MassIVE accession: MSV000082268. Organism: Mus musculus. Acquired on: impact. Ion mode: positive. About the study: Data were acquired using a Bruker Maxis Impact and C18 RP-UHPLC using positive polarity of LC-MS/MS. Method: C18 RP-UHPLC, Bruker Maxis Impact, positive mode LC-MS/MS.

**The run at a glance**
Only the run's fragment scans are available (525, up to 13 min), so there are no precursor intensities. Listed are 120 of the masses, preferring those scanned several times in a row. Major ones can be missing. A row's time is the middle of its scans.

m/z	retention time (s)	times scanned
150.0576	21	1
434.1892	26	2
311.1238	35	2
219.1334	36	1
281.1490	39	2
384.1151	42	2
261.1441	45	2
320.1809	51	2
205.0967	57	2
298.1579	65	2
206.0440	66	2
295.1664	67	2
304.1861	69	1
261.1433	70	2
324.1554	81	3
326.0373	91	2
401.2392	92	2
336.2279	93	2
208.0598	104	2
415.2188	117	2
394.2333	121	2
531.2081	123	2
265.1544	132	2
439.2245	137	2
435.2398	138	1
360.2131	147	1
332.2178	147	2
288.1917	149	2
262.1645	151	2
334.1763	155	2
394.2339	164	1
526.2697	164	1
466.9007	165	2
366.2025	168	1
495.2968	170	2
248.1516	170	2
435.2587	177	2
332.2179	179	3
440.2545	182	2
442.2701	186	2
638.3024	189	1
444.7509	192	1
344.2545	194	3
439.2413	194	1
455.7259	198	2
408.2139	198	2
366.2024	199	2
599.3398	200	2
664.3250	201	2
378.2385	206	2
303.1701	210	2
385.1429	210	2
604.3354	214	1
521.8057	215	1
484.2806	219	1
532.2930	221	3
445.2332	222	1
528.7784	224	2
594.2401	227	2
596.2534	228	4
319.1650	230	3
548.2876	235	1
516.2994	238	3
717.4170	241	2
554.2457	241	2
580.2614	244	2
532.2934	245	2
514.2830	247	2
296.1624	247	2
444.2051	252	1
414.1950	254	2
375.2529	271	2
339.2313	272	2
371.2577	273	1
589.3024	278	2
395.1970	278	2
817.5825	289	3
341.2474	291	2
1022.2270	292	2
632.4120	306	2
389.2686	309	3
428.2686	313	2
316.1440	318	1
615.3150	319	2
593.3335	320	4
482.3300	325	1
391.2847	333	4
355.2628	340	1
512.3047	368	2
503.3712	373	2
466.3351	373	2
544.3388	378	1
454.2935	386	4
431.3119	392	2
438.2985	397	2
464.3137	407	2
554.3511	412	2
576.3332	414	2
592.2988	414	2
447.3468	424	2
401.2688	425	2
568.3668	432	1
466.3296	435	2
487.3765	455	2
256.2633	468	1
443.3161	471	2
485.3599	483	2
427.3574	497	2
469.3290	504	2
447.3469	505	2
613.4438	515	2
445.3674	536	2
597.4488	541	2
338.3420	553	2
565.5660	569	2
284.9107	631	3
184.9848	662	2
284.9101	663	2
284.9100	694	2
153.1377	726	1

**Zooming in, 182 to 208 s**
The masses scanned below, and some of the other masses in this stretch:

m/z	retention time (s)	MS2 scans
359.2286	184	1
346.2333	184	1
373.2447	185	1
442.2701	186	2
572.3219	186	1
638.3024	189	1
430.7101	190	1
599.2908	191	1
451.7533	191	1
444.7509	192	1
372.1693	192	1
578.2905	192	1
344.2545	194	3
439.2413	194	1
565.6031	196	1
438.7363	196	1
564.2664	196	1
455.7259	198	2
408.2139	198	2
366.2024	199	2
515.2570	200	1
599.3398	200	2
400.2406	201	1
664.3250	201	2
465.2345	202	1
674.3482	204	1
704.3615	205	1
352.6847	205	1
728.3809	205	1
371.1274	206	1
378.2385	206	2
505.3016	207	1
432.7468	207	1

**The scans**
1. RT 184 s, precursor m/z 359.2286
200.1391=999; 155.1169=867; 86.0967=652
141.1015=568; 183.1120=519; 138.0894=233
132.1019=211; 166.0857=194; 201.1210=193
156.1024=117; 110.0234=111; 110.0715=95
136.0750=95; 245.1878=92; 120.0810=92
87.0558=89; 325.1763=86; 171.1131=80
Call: [M+H]+ of C16H30N4O5; a weak lead is Asn-Leu-Ile, CCC(C)C(NC(=O)C(CC(C)C)NC(=O)C(N)CC(N)=O)C(=O)O or something close to it. Estimated probability 0.52. Likely class: Polypeptides.
Annotated peaks:
200.1391 C9H18N3O2+
183.1120 C9H15N2O2+
171.1131 C8H15N2O2+
166.0857 C9H12NO2+
155.1169 C8H15N2O+
141.1015 C7H13N2O+
138.0894 C6H10N4+•
136.0750 C8H10NO+
132.1019 C6H14NO2+
120.0810 C8H10N+
110.0715 C5H8N3+
110.0234 C5H4NO2+
87.0558 C3H7N2O+
86.0967 C5H12N+

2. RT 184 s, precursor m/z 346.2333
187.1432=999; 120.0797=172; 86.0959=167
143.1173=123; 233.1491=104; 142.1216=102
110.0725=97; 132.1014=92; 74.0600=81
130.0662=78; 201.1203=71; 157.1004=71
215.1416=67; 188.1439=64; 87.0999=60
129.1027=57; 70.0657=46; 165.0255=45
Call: Likely formula C16H31N3O5 ([M+H]+, ion C16H32N3O5+). Estimated probability 0.95. Likely class: Polypeptides.
Chance of each structure for C16H31N3O5 [M+H]+:
Thr-Ile-Leu, CCC(C)C(NC(=O)C(N)C(C)O)C(=O)NC(CC(C)C)C(=O)O 0.10
Thr-Ile-Ile, CCC(C)C(NC(=O)C(NC(=O)C(N)C(C)O)C(C)CC)C(=O)O 0.08
Thr-Leu-Ile, CCC(C)C(NC(=O)C(CC(C)C)NC(=O)C(N)C(C)O)C(=O)O 0.05
Thr-Leu-Leu, CC(C)CC(NC(=O)C(CC(C)C)NC(=O)C(N)C(C)O)C(=O)O 0.04
not listed 0.73
Annotated peaks:
233.1491 C10H21N2O4+
215.1416 C15H19O+
187.1432 C9H19N2O2+
157.1004 C12H13+
143.1173 C7H15N2O+
142.1216 C8H16NO+
132.1014 C6H14NO2+
129.1027 C6H13N2O+
120.0797 C8H10N+
86.0959 C5H12N+
74.0600 C3H8NO+
70.0657 C4H8N+

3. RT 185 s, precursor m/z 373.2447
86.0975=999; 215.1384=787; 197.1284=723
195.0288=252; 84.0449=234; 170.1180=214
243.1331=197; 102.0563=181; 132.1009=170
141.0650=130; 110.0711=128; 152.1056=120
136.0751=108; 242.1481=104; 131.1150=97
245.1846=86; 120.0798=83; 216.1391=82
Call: Likely formula C17H32N4O5 ([M+H]+, ion C17H33N4O5+). Estimated probability 0.85.
Annotated peaks:
245.1846 C12H25N2O3+
243.1331 C11H19N2O4+
242.1481 C11H20N3O3+
215.1384 C10H19N2O3+
197.1284 C10H17N2O2+
152.1056 C9H14NO+
141.0650 C6H9N2O2+
136.0751 C8H10NO+
132.1009 C6H14NO2+
120.0798 C8H10N+
110.0711 C5H8N3+
84.0449 C4H6NO+

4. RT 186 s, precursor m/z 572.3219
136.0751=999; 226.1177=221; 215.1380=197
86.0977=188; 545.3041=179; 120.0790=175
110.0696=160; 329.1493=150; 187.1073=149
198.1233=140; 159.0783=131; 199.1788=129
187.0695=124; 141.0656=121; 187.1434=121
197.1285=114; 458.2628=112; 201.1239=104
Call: No formula scored well. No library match.

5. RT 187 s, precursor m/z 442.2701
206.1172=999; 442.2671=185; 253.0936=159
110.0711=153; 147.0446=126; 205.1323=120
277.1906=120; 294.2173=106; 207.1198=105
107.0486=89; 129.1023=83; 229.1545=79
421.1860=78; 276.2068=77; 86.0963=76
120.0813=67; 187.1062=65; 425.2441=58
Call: Likely formula C25H35N3O4 ([M+H]+, ion C25H36N3O4+). Estimated probability 0.81. Likely class: Phenols.
Chance of each structure for C25H35N3O4 [M+H]+:
NCCCCN(CCCNC(=O)CCc1ccc(O)cc1)C(=O)CCc1ccc(O)cc1 (in silico) 0.13
O=C(CCc1ccc(O)cc1)NCCCCNCCCNC(=O)CCc1ccc(O)cc1 (in silico) 0.05
not listed 0.82
Annotated peaks:
442.2671 precursor
425.2441 C25H33N2O4+ (loss of NH3)
294.2173 C16H28N3O2+
277.1906 C16H25N2O2+
276.2068 C16H26N3O+
229.1545 C11H21N2O3+
206.1172 C12H16NO2+
205.1323 C12H17N2O+
187.1062 C8H15N2O3+
129.1023 C6H13N2O+
120.0813 C8H10N+
110.0711 C5H8N3+
107.0486 C7H7O+
86.0963 C5H12N+

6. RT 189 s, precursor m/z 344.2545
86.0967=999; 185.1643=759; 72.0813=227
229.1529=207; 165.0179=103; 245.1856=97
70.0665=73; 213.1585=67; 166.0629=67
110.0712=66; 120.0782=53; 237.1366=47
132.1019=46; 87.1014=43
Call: Likely formula C17H33N3O4 ([M+H]+, ion C17H34N3O4+). Estimated probability 0.95. Likely class: Polypeptides.
Chance of each structure for C17H33N3O4 [M+H]+:
Val-Ile-Ile, CCC(C)C(NC(=O)C(NC(=O)C(N)C(C)C)C(C)CC)C(=O)O 0.06
Val-Ile-Leu, CCC(C)C(NC(=O)C(N)C(C)C)C(=O)NC(CC(C)C)C(=O)O 0.04
Val-Leu-Ile, CCC(C)C(NC(=O)C(CC(C)C)NC(=O)C(N)C(C)C)C(=O)O 0.03
not listed 0.87
Annotated peaks:
245.1856 C12H25N2O3+ (loss of C5H9NO)
229.1529 C11H21N2O3+
213.1585 C11H21N2O2+
185.1643 C10H21N2O+
165.0179 C8H5O4+
132.1019 C6H14NO2+
110.0712 C5H8N3+
86.0967 C5H12N+
72.0813 C4H10N+

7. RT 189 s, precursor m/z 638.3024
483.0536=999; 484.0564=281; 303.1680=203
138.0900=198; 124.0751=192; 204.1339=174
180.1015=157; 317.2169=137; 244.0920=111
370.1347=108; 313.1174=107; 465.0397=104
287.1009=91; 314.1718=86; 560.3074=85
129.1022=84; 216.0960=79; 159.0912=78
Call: Small ions: 159.0912 C10H11N2+, 129.1022 C6H13N2O+. No formula scored well. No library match.

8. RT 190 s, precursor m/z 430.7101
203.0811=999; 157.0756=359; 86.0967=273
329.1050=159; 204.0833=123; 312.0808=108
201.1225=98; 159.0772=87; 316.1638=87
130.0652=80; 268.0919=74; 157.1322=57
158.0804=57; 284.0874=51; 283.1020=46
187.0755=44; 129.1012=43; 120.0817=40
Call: Small ions: 157.0756 C10H9N2+, 130.0652 C9H8N+, 86.0967 C5H12N+. No formula scored well. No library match.

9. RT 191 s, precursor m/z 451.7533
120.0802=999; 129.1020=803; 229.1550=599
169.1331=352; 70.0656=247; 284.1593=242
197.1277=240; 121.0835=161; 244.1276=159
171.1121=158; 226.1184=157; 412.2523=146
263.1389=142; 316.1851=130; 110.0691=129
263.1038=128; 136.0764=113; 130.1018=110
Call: Small ions: 169.1331 C9H17N2O+, 129.1020 C6H13N2O+, 120.0802 C8H10N+, 70.0656 C4H8N+. No formula scored well. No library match.

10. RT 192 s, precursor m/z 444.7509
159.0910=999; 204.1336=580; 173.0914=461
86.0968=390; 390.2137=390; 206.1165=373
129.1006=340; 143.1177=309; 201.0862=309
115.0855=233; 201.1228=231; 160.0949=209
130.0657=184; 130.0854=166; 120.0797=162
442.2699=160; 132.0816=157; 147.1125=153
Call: Small ions: 173.0914 C7H13N2O3+, 159.0910 C10H11N2+, 143.1177 C7H15N2O+, 120.0797 C8H10N+, 115.0855 C5H11N2O+, 86.0968 C5H12N+. No formula scored well. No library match.

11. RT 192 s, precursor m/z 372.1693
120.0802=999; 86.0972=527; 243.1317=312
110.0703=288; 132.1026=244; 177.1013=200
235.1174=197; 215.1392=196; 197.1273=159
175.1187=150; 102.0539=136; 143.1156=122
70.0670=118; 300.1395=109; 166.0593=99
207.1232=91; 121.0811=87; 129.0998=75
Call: Small ions: 120.0802 C8H10N+, 110.0703 C5H8N3+, 102.0539 C4H8NO2+. No formula scored well. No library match.

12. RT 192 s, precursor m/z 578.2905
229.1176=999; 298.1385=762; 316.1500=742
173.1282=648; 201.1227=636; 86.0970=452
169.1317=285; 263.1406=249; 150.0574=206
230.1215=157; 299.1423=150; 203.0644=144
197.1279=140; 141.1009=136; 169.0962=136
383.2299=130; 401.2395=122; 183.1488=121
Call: Small ions: 86.0970 C5H12N+. No formula scored well. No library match.

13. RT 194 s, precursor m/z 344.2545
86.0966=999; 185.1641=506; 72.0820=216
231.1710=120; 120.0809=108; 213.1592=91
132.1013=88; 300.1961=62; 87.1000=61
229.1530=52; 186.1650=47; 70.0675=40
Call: Likely formula C17H33N3O4 ([M+H]+, ion C17H34N3O4+). Estimated probability 0.96. Likely class: Polypeptides.
Chance of each structure for C17H33N3O4 [M+H]+:
Val-Ile-Ile, CCC(C)C(NC(=O)C(NC(=O)C(N)C(C)C)C(C)CC)C(=O)O 0.06
Val-Ile-Leu, CCC(C)C(NC(=O)C(N)C(C)C)C(=O)NC(CC(C)C)C(=O)O 0.04
Val-Leu-Ile, CCC(C)C(NC(=O)C(CC(C)C)NC(=O)C(N)C(C)C)C(=O)O 0.03
not listed 0.87
Annotated peaks:
231.1710 C14H21N3+•
229.1530 C11H21N2O3+
213.1592 C11H21N2O2+
185.1641 C10H21N2O+
132.1013 C6H14NO2+
120.0809 C8H10N+
86.0966 C5H12N+

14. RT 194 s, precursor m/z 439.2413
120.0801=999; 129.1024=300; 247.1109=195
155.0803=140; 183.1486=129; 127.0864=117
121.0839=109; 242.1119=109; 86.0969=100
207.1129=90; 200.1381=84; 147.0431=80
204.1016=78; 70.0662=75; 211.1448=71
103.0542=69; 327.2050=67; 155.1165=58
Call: Ion formula probably C25H32N3O4+. What was isolated is the M+1 isotope of that ion. Estimated probability 0.51.

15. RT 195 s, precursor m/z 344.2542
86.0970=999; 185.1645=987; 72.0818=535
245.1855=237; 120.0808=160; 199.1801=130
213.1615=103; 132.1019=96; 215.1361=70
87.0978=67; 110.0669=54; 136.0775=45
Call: Likely formula C17H33N3O4 ([M+H]+, ion C17H34N3O4+). Estimated probability 0.97. Likely class: Polypeptides.
Chance of each structure for C17H33N3O4 [M+H]+:
Val-Ile-Ile, CCC(C)C(NC(=O)C(NC(=O)C(N)C(C)C)C(C)CC)C(=O)O 0.06
Val-Ile-Leu, CCC(C)C(NC(=O)C(N)C(C)C)C(=O)NC(CC(C)C)C(=O)O 0.04
Val-Leu-Ile, CCC(C)C(NC(=O)C(CC(C)C)NC(=O)C(N)C(C)C)C(=O)O 0.03
not listed 0.87
Annotated peaks:
245.1855 C12H25N2O3+ (loss of C5H9NO)
199.1801 C11H23N2O+
185.1645 C10H21N2O+
132.1019 C6H14NO2+
120.0808 C8H10N+
86.0970 C5H12N+

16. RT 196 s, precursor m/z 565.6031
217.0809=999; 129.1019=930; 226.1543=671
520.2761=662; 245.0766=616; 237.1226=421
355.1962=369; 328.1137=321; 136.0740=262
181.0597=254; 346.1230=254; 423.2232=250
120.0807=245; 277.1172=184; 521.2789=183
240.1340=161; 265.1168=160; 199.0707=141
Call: Small ions: 129.1019 C6H13N2O+, 120.0807 C8H10N+. No formula scored well. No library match.

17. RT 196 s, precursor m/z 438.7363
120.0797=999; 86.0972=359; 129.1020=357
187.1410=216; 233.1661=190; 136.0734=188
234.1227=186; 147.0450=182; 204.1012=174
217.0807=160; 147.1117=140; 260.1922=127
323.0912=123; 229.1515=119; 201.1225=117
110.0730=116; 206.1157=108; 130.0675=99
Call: Small ions: 147.1117 C6H15N2O2+, 129.1020 C6H13N2O+, 120.0797 C8H10N+. No formula scored well. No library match.

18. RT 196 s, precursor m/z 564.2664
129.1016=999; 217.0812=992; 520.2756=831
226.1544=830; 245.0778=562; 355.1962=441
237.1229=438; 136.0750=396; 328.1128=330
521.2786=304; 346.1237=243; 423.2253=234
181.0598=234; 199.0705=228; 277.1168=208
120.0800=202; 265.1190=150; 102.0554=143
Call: Losses from the precursor: CO2 to 520.2756. Small ions: 120.0800 C8H10N+, 102.0554 C4H8NO2+. No formula scored well. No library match.

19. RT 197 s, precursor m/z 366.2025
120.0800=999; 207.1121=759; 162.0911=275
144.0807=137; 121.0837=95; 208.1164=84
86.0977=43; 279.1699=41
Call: Likely formula C18H27N3O5 ([M+H]+, ion C18H28N3O5+). Estimated probability 1.00.
Chance of each structure for C18H27N3O5 [M+H]+:
Ser-Phe-Leu, CC(C)CC(NC(=O)C(Cc1ccccc1)NC(=O)C(N)CO)C(=O)O 0.23
Ser-Phe-Ile, CCC(C)C(NC(=O)C(Cc1ccccc1)NC(=O)C(N)CO)C(=O)O 0.15
not listed 0.62
Annotated peaks:
279.1699 C15H23N2O3+ (loss of C3H5NO2)
207.1121 C11H15N2O2+
162.0911 C10H12NO+
144.0807 C10H10N+
120.0800 C8H10N+

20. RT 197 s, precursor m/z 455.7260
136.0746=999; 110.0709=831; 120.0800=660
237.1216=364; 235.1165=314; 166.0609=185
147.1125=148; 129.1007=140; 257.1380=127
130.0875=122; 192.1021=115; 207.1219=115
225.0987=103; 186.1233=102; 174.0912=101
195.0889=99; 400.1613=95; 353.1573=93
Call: Small ions: 120.0800 C8H10N+. No formula scored well. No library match.

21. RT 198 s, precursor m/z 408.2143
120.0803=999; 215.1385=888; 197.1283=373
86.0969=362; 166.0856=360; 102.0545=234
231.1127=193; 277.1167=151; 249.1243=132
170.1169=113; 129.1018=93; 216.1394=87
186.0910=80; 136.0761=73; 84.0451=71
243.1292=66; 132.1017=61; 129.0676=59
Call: [M+H]+ of C20H29N3O6; a weak lead is Glu-Leu-Phe, CC(C)CC(NC(=O)C(N)CCC(=O)O)C(=O)NC(Cc1ccccc1)C(=O)O or something close to it. Estimated probability 0.59. Likely class: Polypeptides.
Annotated peaks:
277.1167 C14H17N2O4+
231.1127 C13H15N2O2+
215.1385 C10H19N2O3+
197.1283 C10H17N2O2+
186.0910 C12H12NO+
170.1169 C9H16NO2+
166.0856 C9H12NO2+
136.0761 C8H10NO+
132.1017 C6H14NO2+
129.1018 C6H13N2O+
120.0803 C8H10N+
102.0545 C4H8NO2+
86.0969 C5H12N+

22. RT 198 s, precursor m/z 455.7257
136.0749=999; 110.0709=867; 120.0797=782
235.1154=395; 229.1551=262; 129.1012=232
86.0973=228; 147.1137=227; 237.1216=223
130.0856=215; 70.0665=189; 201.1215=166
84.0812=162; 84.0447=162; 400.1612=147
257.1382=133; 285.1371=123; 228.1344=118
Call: Small ions: 120.0797 C8H10N+, 84.0812 C5H10N+, 84.0447 C4H6NO+. No formula scored well. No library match.

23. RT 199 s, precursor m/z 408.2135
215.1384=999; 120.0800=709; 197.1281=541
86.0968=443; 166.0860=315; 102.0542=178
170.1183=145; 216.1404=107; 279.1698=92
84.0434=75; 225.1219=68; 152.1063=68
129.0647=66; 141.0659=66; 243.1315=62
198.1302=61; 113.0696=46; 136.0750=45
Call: [M+H]+ of C20H29N3O6; a weak lead is Glu-Ile-Phe, CCC(C)C(NC(=O)C(N)CCC(=O)O)C(=O)NC(Cc1ccccc1)C(=O)O or something close to it. Estimated probability 0.53. Likely class: Polypeptides.
Annotated peaks:
279.1698 C15H23N2O3+
225.1219 C11H17N2O3+
215.1384 C10H19N2O3+
197.1281 C10H17N2O2+
166.0860 C9H12NO2+
152.1063 C9H14NO+
141.0659 C6H9N2O2+
136.0750 C8H10NO+
129.0647 C5H9N2O2+
120.0800 C8H10N+
113.0696 C5H9N2O+
102.0542 C4H8NO2+
86.0968 C5H12N+
84.0434 C4H6NO+

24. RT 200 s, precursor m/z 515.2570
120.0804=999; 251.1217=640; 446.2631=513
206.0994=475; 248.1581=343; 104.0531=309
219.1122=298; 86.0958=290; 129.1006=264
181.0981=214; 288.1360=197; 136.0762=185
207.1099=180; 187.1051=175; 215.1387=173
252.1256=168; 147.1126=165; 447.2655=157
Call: Small ions: 120.0804 C8H10N+, 86.0958 C5H12N+. No formula scored well. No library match.

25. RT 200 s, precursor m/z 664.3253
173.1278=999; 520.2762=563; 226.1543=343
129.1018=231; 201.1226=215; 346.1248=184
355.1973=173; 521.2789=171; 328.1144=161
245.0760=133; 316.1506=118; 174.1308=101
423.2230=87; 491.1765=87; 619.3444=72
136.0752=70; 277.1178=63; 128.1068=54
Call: Small ions: 129.1018 C6H13N2O+, 128.1068 C7H14NO+. No formula scored well. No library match.

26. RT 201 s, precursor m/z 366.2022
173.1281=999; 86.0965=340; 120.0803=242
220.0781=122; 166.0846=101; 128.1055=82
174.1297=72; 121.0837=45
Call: [M+H]+ of C18H27N3O5; a weak lead is Ser-Leu-Phe, CC(C)CC(NC(=O)C(N)CO)C(=O)NC(Cc1ccccc1)C(=O)O or something close to it. Estimated probability 0.53. Likely class: Polypeptides.
Chance of each structure for C18H27N3O5 [M+H]+:
Ser-Leu-Phe, CC(C)CC(NC(=O)C(N)CO)C(=O)NC(Cc1ccccc1)C(=O)O 0.26
Ser-Ile-Phe, CCC(C)C(NC(=O)C(N)CO)C(=O)NC(Cc1ccccc1)C(=O)O 0.07
not listed 0.67
Annotated peaks:
173.1281 C8H17N2O2+
120.0803 C8H10N+
86.0965 C5H12N+

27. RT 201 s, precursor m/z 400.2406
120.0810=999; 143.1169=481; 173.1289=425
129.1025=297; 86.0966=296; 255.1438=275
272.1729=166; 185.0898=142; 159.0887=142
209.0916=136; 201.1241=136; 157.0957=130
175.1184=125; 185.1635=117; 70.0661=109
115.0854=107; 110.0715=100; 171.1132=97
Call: Small ions: 129.1025 C6H13N2O+, 120.0810 C8H10N+, 115.0854 C5H11N2O+, 86.0966 C5H12N+. No formula scored well. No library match.

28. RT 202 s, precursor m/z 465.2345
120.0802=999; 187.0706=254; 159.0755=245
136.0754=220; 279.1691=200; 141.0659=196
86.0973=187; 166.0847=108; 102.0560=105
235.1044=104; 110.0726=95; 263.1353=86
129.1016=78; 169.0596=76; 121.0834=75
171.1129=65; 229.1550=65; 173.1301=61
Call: Likely formula C22H32N4O7 ([M+H]+, ion C22H33N4O7+). Estimated probability 0.89.
Annotated peaks:
279.1691 C15H23N2O3+
229.1550 C11H21N2O3+
187.0706 C7H11N2O4+
171.1129 C8H15N2O2+
169.0596 C7H9N2O3+
159.0755 C6H11N2O3+
141.0659 C6H9N2O2+
136.0754 C8H10NO+
129.1016 C6H13N2O+
120.0802 C8H10N+

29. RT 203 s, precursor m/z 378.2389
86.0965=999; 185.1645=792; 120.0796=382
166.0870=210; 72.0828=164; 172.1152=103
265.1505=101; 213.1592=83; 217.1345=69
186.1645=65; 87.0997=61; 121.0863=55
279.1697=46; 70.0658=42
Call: Likely formula C20H31N3O4 ([M+H]+, ion C20H32N3O4+). Estimated probability 0.98. Likely class: Polypeptides.
Chance of each structure for C20H31N3O4 [M+H]+:
Val-Leu-Phe, CC(C)CC(NC(=O)C(N)C(C)C)C(=O)NC(Cc1ccccc1)C(=O)O 0.19
Val-Ile-Phe, CCC(C)C(NC(=O)C(N)C(C)C)C(=O)NC(Cc1ccccc1)C(=O)O 0.08
not listed 0.73
Annotated peaks:
279.1697 C15H23N2O3+ (loss of C5H9NO)
213.1592 C11H21N2O2+
185.1645 C10H21N2O+
121.0863 C5H13O3+
120.0796 C8H10N+
86.0965 C5H12N+
70.0658 C4H8N+

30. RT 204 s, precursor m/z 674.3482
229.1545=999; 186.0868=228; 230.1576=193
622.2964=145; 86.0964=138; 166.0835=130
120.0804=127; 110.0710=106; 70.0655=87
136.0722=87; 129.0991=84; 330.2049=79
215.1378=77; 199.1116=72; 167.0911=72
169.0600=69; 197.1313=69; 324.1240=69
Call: Small ions: 169.0600 C7H9N2O3+, 120.0804 C8H10N+, 86.0964 C5H12N+, 70.0655 C4H8N+. No formula scored well. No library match.

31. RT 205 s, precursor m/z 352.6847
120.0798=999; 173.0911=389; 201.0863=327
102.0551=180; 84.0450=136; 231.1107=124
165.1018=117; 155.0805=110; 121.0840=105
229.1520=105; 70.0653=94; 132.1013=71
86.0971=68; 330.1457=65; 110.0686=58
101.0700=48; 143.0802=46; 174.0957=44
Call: Small ions: 120.0798 C8H10N+, 102.0551 C4H8NO2+, 70.0653 C4H8N+. No formula scored well. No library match.

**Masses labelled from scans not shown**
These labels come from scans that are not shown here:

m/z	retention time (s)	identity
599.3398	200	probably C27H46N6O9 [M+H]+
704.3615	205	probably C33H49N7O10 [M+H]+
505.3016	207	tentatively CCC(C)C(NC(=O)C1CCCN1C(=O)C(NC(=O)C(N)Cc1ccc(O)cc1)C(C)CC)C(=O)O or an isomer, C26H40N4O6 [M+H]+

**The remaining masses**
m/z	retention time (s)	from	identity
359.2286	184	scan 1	tentatively Asn-Leu-Ile or an isomer, C16H30N4O5 [M+H]+
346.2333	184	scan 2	probably C16H31N3O5 [M+H]+
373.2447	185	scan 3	probably C17H32N4O5 [M+H]+
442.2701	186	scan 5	probably C25H35N3O4 [M+H]+
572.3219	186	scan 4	unknown
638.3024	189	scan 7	unknown
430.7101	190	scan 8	unknown
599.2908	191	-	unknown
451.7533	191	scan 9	unknown
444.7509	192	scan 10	unknown
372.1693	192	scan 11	unknown
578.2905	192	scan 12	unknown
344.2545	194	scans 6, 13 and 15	probably C17H33N3O4 [M+H]+
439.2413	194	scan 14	perhaps an isotope peak of C25H32N3O4+
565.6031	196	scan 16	unknown
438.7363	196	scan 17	unknown
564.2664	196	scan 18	unknown
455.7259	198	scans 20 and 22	unknown
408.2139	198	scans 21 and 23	tentatively Glu-Leu-Phe or an isomer, C20H29N3O6 [M+H]+
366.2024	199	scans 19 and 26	tentatively Ser-Leu-Phe or an isomer, C18H27N3O5 [M+H]+
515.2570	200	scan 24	unknown
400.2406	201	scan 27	unknown
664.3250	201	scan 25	unknown
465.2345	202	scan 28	probably C22H32N4O7 [M+H]+
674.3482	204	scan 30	unknown
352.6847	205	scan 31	unknown
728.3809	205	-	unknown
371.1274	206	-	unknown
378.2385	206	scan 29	probably C20H31N3O4 [M+H]+
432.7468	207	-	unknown